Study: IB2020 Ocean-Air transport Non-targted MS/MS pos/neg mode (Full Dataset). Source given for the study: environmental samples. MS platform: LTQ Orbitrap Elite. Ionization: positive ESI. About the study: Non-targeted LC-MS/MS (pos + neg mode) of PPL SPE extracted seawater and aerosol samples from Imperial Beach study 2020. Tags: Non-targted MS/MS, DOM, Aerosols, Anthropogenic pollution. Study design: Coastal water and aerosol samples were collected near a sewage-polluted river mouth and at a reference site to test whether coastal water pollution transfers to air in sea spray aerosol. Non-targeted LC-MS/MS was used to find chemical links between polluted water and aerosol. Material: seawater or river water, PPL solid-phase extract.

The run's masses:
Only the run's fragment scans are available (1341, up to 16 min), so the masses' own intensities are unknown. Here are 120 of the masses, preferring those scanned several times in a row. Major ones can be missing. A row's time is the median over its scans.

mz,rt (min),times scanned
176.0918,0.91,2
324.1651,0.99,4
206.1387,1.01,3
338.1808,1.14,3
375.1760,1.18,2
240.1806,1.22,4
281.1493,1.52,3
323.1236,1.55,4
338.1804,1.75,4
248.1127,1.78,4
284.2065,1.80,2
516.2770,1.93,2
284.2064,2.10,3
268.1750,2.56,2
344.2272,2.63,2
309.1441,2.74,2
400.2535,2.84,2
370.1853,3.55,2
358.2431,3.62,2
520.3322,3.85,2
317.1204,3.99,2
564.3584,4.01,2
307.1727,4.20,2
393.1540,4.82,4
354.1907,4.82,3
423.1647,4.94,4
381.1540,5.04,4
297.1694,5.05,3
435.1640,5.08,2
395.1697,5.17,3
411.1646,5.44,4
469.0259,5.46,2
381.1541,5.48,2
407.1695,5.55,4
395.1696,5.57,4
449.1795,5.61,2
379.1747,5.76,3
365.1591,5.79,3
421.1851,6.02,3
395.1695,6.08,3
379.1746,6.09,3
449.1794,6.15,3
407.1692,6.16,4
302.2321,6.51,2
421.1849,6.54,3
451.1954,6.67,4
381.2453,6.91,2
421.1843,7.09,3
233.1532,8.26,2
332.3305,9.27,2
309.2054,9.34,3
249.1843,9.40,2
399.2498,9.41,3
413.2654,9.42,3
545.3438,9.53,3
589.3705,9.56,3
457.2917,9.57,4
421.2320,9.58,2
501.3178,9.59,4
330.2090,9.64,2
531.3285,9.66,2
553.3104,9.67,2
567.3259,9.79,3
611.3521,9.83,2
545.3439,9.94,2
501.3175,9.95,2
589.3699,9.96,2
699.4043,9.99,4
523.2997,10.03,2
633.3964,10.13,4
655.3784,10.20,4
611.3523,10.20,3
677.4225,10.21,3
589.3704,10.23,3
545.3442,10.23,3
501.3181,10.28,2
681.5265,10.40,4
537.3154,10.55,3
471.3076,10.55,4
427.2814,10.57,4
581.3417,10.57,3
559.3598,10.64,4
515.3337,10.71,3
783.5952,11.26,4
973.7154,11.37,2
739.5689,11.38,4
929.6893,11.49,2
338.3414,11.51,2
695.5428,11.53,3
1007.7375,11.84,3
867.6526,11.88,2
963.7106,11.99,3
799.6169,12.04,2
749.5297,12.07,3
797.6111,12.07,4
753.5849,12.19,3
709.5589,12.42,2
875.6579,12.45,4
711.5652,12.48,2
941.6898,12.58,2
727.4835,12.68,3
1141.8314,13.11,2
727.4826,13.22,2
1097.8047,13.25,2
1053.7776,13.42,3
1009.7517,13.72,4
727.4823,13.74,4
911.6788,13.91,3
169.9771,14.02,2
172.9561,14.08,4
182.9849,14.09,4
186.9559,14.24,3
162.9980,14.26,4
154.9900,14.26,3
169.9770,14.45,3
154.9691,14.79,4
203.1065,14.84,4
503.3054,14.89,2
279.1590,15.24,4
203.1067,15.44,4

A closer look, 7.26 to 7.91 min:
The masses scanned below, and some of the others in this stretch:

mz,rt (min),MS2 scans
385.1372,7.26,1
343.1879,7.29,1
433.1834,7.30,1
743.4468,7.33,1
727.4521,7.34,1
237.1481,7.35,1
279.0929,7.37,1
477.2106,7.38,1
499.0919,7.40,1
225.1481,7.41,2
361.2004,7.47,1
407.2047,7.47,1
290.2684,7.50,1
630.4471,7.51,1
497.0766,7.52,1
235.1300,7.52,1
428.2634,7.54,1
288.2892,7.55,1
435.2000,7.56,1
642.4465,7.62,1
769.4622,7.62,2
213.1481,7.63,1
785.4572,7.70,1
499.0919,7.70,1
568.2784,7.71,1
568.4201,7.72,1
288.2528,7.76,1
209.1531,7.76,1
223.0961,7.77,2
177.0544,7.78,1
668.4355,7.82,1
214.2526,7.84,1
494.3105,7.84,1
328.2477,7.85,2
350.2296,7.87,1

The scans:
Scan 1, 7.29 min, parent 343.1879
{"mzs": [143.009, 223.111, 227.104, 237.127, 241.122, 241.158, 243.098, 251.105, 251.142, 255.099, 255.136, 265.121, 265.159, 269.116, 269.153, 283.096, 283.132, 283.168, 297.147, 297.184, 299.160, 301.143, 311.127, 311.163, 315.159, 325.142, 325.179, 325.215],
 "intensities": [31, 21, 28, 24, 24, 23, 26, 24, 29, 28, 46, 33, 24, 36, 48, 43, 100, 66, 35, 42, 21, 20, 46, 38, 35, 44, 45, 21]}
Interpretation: Probably not a sample metabolite as such: calcium adduct ion, CaC13H32N2O4Na+.

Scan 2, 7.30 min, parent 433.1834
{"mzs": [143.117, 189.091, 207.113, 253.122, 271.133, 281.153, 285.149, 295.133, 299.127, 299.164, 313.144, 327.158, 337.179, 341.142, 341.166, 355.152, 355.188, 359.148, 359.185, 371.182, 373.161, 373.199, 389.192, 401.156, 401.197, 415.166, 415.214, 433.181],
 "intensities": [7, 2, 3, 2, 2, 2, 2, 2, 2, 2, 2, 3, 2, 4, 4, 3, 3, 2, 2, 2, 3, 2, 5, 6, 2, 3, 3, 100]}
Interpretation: Losses from the precursor: CH4O to 401.156, CO2 to 389.192, C2H4O2 to 373.161. Low-mass fragments fit 143.117 C7H15N2O+. Formula: undetermined. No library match.

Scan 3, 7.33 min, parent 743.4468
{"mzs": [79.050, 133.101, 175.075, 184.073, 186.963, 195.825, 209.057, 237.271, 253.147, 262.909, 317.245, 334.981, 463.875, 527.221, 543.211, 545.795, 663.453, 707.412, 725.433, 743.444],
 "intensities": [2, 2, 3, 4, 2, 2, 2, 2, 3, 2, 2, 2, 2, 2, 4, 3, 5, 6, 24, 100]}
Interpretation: Losses from the precursor: H2O to 725.433. Low-mass fragments fit 133.101 C10H13+. Formula: undetermined. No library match.

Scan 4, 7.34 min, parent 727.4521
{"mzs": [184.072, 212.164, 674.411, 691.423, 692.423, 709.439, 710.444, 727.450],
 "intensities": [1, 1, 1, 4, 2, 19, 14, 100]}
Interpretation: C41H63N2O9+; most likely C41H62N2O9 as [M+H]+. No structure assigned.

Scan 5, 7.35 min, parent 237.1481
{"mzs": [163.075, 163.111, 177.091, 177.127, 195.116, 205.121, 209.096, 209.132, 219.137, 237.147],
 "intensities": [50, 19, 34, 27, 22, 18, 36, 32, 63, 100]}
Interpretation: C14H21O3+; most likely C14H20O3 as [M+H]+. No structure assigned.
Peak assignments: m/z 163.075 C10H11O2+ (loss of C4H10O); m/z 163.111 C11H15O+ (loss of C3H6O2); m/z 177.091 C11H13O2+ (loss of C3H8O); m/z 177.127 C12H17O+ (loss of C2H4O2); m/z 205.121 C13H17O2+ (loss of CH4O); m/z 219.137 C14H19O2+ (loss of H2O); m/z 237.147 C14H21O3+ precursor
Candidates for C14H20O3 [M+H]+, with the chance of each: 1-[3-(1-hydroxy-3-methylbutyl)-4-methoxyphenyl]ethanone, COc1ccc(C(C)=O)cc1C(O)CC(C)C (42%); other (58%)

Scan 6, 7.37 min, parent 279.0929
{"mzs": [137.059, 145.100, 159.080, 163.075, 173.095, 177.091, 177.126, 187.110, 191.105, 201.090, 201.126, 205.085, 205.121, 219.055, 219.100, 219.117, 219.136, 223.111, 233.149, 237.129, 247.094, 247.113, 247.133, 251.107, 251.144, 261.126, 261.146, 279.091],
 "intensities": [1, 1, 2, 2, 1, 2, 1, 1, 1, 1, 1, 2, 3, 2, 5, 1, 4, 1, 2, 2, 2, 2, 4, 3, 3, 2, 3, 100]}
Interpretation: Formula: undetermined. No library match.

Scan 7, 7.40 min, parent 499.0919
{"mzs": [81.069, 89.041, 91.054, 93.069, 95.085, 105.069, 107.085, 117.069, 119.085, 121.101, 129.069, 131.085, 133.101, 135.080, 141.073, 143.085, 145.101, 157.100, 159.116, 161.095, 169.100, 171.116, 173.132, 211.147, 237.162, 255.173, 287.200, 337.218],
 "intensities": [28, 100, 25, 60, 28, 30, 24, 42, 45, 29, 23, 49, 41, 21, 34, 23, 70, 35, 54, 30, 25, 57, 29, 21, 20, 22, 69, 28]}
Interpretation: Low-mass fragments fit 173.132 C13H17+, 171.116 C13H15+, 169.100 C13H13+, 159.116 C12H15+, 157.100 C12H13+, 145.101 C11H13+, 143.085 C11H11+, 135.080 C9H11O+, 133.101 C10H13+, 131.085 C10H11+, 129.069 C10H9+, 121.101 C9H13+, 119.085 C9H11+, 117.069 C9H9+, 107.085 C8H11+, 105.069 C8H9+, 95.085 C7H11+, 93.069 C7H9+, 91.054 C7H7+, 81.069 C6H9+. Often a marker: 91.054 (benzyl or tropylium); isomers are possible. Formula: undetermined. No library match.

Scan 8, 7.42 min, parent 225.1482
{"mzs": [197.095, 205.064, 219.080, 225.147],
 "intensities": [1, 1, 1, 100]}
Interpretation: Composition C13H21O3+; not identified further. This scan alone may not settle the call.

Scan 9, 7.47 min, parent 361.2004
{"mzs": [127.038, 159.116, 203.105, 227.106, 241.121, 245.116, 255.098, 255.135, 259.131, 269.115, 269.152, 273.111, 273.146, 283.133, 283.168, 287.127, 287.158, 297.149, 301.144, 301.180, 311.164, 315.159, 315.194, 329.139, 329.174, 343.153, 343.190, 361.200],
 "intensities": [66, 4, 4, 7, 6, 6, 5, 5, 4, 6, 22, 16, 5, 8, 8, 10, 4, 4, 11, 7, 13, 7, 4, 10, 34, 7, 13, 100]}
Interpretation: Composition C21H29O5+; not identified further.

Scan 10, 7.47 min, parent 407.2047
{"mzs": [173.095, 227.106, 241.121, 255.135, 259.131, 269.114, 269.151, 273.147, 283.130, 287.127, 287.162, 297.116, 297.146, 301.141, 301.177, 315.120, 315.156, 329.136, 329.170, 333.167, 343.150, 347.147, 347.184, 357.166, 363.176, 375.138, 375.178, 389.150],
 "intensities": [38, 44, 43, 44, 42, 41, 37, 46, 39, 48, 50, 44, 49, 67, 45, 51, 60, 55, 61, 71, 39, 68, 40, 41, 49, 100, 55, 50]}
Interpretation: C22H31O7+; most likely C22H30O7 as [M+H]+. No structure assigned.
Peak assignments: m/z 173.095 C12H13O+; m/z 227.106 C15H15O2+ (loss of C7H16O5); m/z 241.121 C16H17O2+ (loss of C6H14O5); m/z 259.131 C16H19O3+ (loss of C6H12O4); m/z 269.151 C18H21O2+ (loss of C4H10O5); m/z 273.147 C17H21O3+ (loss of C5H10O4); m/z 297.146 C19H21O3+; m/z 301.141 C18H21O4+ (loss of C4H10O3); m/z 315.156 C19H23O4+ (loss of C3H8O3); m/z 329.136 C19H21O5+; m/z 333.167 C19H25O5+ (loss of C3H6O2); m/z 347.147 C19H23O6+ (loss of C3H8O); m/z 347.184 C20H27O5+ (loss of C2H4O2); m/z 375.178 C21H27O6+ (loss of CH4O)

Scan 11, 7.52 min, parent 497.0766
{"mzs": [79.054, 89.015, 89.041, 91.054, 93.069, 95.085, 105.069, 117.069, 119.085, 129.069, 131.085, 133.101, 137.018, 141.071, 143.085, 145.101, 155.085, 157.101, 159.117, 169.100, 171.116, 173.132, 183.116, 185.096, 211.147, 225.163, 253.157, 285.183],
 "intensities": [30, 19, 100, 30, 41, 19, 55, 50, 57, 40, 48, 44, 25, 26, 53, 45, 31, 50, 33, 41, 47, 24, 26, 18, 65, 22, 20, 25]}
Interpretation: Low-mass fragments fit 173.132 C13H17+, 171.116 C13H15+, 169.100 C13H13+, 159.117 C12H15+, 157.101 C12H13+, 155.085 C12H11+, 145.101 C11H13+, 143.085 C11H11+, 133.101 C10H13+, 131.085 C10H11+, 129.069 C10H9+, 119.085 C9H11+, 117.069 C9H9+, 105.069 C8H9+, 95.085 C7H11+, 93.069 C7H9+, 91.054 C7H7+, 79.054 C6H7+. Often a marker: 91.054 (benzyl or tropylium); isomers are possible. Formula candidates: C18H25O12S2+ 0.09. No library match.

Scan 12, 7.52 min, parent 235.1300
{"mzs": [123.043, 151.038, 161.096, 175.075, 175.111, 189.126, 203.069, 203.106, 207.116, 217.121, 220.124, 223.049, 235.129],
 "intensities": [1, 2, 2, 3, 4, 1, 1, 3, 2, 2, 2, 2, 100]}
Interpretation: Ion formula probably C12H20NaO3+.

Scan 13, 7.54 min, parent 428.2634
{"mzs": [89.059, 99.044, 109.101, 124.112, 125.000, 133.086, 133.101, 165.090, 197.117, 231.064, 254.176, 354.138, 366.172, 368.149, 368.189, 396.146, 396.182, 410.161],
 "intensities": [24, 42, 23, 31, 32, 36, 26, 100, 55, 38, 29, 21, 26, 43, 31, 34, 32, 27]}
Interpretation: Ion formula probably C22H38NO7+. This scan alone may not settle the call.
Peak assignments: m/z 89.059 C4H9O2+; m/z 99.044 C5H7O2+; m/z 109.101 C8H13+; m/z 124.112 C8H14N+; m/z 133.086 C6H13O3+; m/z 133.101 C10H13+; m/z 165.090 C10H13O2+; m/z 197.117 C11H17O3+; m/z 231.064 C13H11O4+

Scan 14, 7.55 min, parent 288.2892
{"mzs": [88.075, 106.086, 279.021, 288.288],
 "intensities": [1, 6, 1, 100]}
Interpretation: Composition C17H38NO2+; not identified further.
Peak assignments: m/z 88.075 C4H10NO+; m/z 106.086 C4H12NO2+ (loss of C13H26); m/z 288.288 C17H38NO2+ precursor

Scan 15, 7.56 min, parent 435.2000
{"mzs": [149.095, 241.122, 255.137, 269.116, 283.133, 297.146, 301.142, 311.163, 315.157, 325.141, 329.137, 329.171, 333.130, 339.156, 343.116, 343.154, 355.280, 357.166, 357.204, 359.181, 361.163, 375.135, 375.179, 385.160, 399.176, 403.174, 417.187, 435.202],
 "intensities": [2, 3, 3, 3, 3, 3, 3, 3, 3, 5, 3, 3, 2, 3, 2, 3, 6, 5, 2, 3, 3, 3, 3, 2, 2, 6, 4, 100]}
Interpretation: Ion formula probably C23H31O8+.
Peak assignments: m/z 149.095 C10H13O+; m/z 241.122 C16H17O2+ (loss of C7H14O6); m/z 255.137 C17H19O2+ (loss of C6H12O6); m/z 269.116 C17H17O3+ (loss of C6H14O5); m/z 301.142 C18H21O4+ (loss of C5H10O4); m/z 311.163 C20H23O3+ (loss of C3H8O5); m/z 315.157 C19H23O4+ (loss of C4H8O4); m/z 325.141 C20H21O4+; m/z 329.137 C19H21O5+ (loss of C4H10O3); m/z 339.156 C21H23O4+; m/z 357.204 C22H29O4+ (loss of CH2O4); m/z 361.163 C20H25O6+ (loss of C3H6O2); m/z 375.179 C21H27O6+ (loss of C2H4O2); m/z 403.174 C22H27O7+ (loss of CH4O); m/z 435.202 C23H31O8+ precursor

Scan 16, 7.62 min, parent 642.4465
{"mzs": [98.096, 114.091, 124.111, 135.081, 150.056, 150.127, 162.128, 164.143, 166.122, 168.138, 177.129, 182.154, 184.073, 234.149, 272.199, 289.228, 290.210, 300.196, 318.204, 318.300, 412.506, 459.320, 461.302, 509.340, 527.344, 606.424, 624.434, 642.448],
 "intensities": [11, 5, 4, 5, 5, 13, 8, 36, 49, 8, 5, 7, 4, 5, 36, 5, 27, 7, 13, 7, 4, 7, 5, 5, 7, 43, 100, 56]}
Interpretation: Ion formula probably C37H60N3O6+.
Peak assignments: m/z 98.096 C6H12N+; m/z 114.091 C6H12NO+; m/z 124.111 C8H14N+; m/z 135.081 C9H11O+; m/z 150.127 C10H16N+; m/z 164.143 C11H18N+; m/z 166.122 C10H16NO+; m/z 272.199 C18H26NO+; m/z 290.210 C18H28NO2+; m/z 318.204 C19H28NO3+; m/z 459.320 C27H43N2O4+ (loss of C10H17NO2); m/z 509.340 C36H45O2+; m/z 527.344 C31H47N2O5+ (loss of C6H13NO); m/z 606.424 C37H56N3O4+ (loss of 2 H2O); m/z 624.434 C37H58N3O5+ (loss of H2O); m/z 642.448 C37H60N3O6+ precursor

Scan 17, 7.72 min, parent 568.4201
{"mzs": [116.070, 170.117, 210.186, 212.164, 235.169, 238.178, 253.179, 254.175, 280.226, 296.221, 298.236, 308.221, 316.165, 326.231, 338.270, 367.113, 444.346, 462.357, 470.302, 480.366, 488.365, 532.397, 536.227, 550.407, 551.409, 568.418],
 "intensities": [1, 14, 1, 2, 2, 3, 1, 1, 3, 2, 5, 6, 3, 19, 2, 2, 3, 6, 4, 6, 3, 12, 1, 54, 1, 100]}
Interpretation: Ion formula probably C32H58NO7+.
Peak assignments: m/z 170.117 C9H16NO2+; m/z 280.226 C17H30NO2+; m/z 298.236 C17H32NO3+; m/z 308.221 C18H30NO3+; m/z 326.231 C18H32NO4+; m/z 462.357 C28H48NO4+ (loss of C4H10O3); m/z 480.366 C28H50NO5+ (loss of C4H8O2); m/z 532.397 C32H54NO5+ (loss of 2 H2O); m/z 550.407 C32H56NO6+ (loss of H2O); m/z 568.418 C32H58NO7+ precursor

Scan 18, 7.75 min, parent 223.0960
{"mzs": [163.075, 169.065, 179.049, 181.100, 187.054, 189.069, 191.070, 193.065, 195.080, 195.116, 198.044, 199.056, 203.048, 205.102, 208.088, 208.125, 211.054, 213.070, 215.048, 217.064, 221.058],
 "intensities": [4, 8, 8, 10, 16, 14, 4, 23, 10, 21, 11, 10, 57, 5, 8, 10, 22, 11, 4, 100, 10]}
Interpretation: Composition C12H15O4+; not identified further. This scan alone may not settle the call.

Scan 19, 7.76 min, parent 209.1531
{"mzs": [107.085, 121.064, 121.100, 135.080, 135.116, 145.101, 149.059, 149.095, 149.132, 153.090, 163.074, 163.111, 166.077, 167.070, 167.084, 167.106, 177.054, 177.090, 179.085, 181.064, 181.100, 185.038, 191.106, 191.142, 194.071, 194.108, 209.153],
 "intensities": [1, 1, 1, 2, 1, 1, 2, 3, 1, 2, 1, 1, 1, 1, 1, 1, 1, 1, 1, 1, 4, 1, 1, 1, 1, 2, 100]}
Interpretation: Composition C13H21O2+; not identified further.

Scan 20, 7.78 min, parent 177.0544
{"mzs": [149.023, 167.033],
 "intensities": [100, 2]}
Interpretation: Tentatively Monoethyl phthalate, CCOC(=O)c1ccccc1C(=O)O (C10H10O4, [M+H-H2O]+).
Peak assignments: m/z 149.023 C8H5O3+ (loss of C2H4)
Candidates for C10H10O4 [M+H-H2O]+, with the chance of each: Monoethyl phthalate, CCOC(=O)c1ccccc1C(=O)O (63%); other (37%)

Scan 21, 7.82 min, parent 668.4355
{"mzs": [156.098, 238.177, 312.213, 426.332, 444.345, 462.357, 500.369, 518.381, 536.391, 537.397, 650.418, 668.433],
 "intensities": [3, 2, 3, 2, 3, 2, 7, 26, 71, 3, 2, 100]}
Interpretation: Ion formula probably C36H62NO10+. This scan alone may not settle the call.
Peak assignments: m/z 444.345 C28H46NO3+; m/z 500.369 C31H50NO4+ (loss of C5H12O6); m/z 518.381 C31H52NO5+ (loss of C5H10O5); m/z 536.391 C31H54NO6+ (loss of C5H8O4); m/z 668.433 C36H62NO10+ precursor

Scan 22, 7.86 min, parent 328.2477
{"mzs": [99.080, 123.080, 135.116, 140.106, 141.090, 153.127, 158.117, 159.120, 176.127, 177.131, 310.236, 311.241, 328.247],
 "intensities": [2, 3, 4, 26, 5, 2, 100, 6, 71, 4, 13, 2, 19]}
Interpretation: Level 2: C18H33NO4 | [M+H]+ | C1CCCC(=O)NC(CC(C)C)C(O)CC(=O)OC(C)CCC1.
Peak assignments: m/z 123.080 C8H11O+; m/z 135.116 C10H15+ (loss of C8H19NO4); m/z 140.106 C8H14NO+ (loss of C10H20O3); m/z 158.117 C8H16NO2+ (loss of C10H18O2); m/z 176.127 C8H18NO3+ (loss of C10H16O); m/z 310.236 C18H32NO3+ (loss of H2O); m/z 328.247 C18H34NO4+ precursor

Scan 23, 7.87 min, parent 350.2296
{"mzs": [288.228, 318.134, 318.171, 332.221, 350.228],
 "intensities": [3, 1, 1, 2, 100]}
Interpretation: Elutes with scan 22, and the two masses fit one molecule, C18H33NO4, as [M+H]+ there and [M+Na]+ here. That would make the ion C18H33NNaO4+.

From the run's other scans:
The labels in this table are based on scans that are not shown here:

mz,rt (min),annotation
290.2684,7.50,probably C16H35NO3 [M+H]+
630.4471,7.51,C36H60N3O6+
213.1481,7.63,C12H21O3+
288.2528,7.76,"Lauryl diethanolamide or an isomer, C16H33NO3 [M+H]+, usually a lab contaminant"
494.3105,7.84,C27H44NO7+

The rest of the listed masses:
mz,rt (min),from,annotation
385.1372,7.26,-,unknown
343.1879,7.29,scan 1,probably a calcium adduct ion
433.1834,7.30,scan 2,unknown
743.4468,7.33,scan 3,unknown
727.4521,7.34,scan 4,probably C41H62N2O9 [M+H]+
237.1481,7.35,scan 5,probably C14H20O3 [M+H]+
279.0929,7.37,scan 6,unknown
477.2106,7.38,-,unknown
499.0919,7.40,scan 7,unknown
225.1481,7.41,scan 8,probably C13H21O3+
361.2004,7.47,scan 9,probably C21H29O5+
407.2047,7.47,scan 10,probably C22H30O7 [M+H]+
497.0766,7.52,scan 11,unknown
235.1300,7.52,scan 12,tentatively C12H20NaO3+
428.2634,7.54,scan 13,tentatively C22H38NO7+
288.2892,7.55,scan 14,C17H38NO2+
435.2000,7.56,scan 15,tentatively C23H31O8+
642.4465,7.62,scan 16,tentatively C37H60N3O6+
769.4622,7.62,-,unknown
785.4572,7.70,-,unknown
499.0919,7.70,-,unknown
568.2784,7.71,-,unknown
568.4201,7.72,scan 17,tentatively C32H58NO7+
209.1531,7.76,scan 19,probably C13H21O2+
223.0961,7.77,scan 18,probably C12H15O4+
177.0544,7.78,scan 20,"tentatively Monoethyl phthalate, C10H10O4 [M+H-H2O]+, usually a lab contaminant"
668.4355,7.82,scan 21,tentatively C36H62NO10+
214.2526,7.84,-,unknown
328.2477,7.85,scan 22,"putatively CC(C)CC1NC(=O)CCCCCCCC(C)OC(=O)CC1O, C18H33NO4 [M+H]+"
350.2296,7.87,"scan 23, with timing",probably [M+Na]+ of the molecule that gives 328.2477 (putatively CC(C)CC1NC(=O)CCCCCCCC(C)OC(=O)CC1O)

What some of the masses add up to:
- At 7.85 min, 2 masses probably come from one molecule, putatively CC(C)CC1NC(=O)CCCCCCCC(C)OC(=O)CC1O (C18H33NO4): 328.2477 [M+H]+ and 350.2296 [M+Na]+.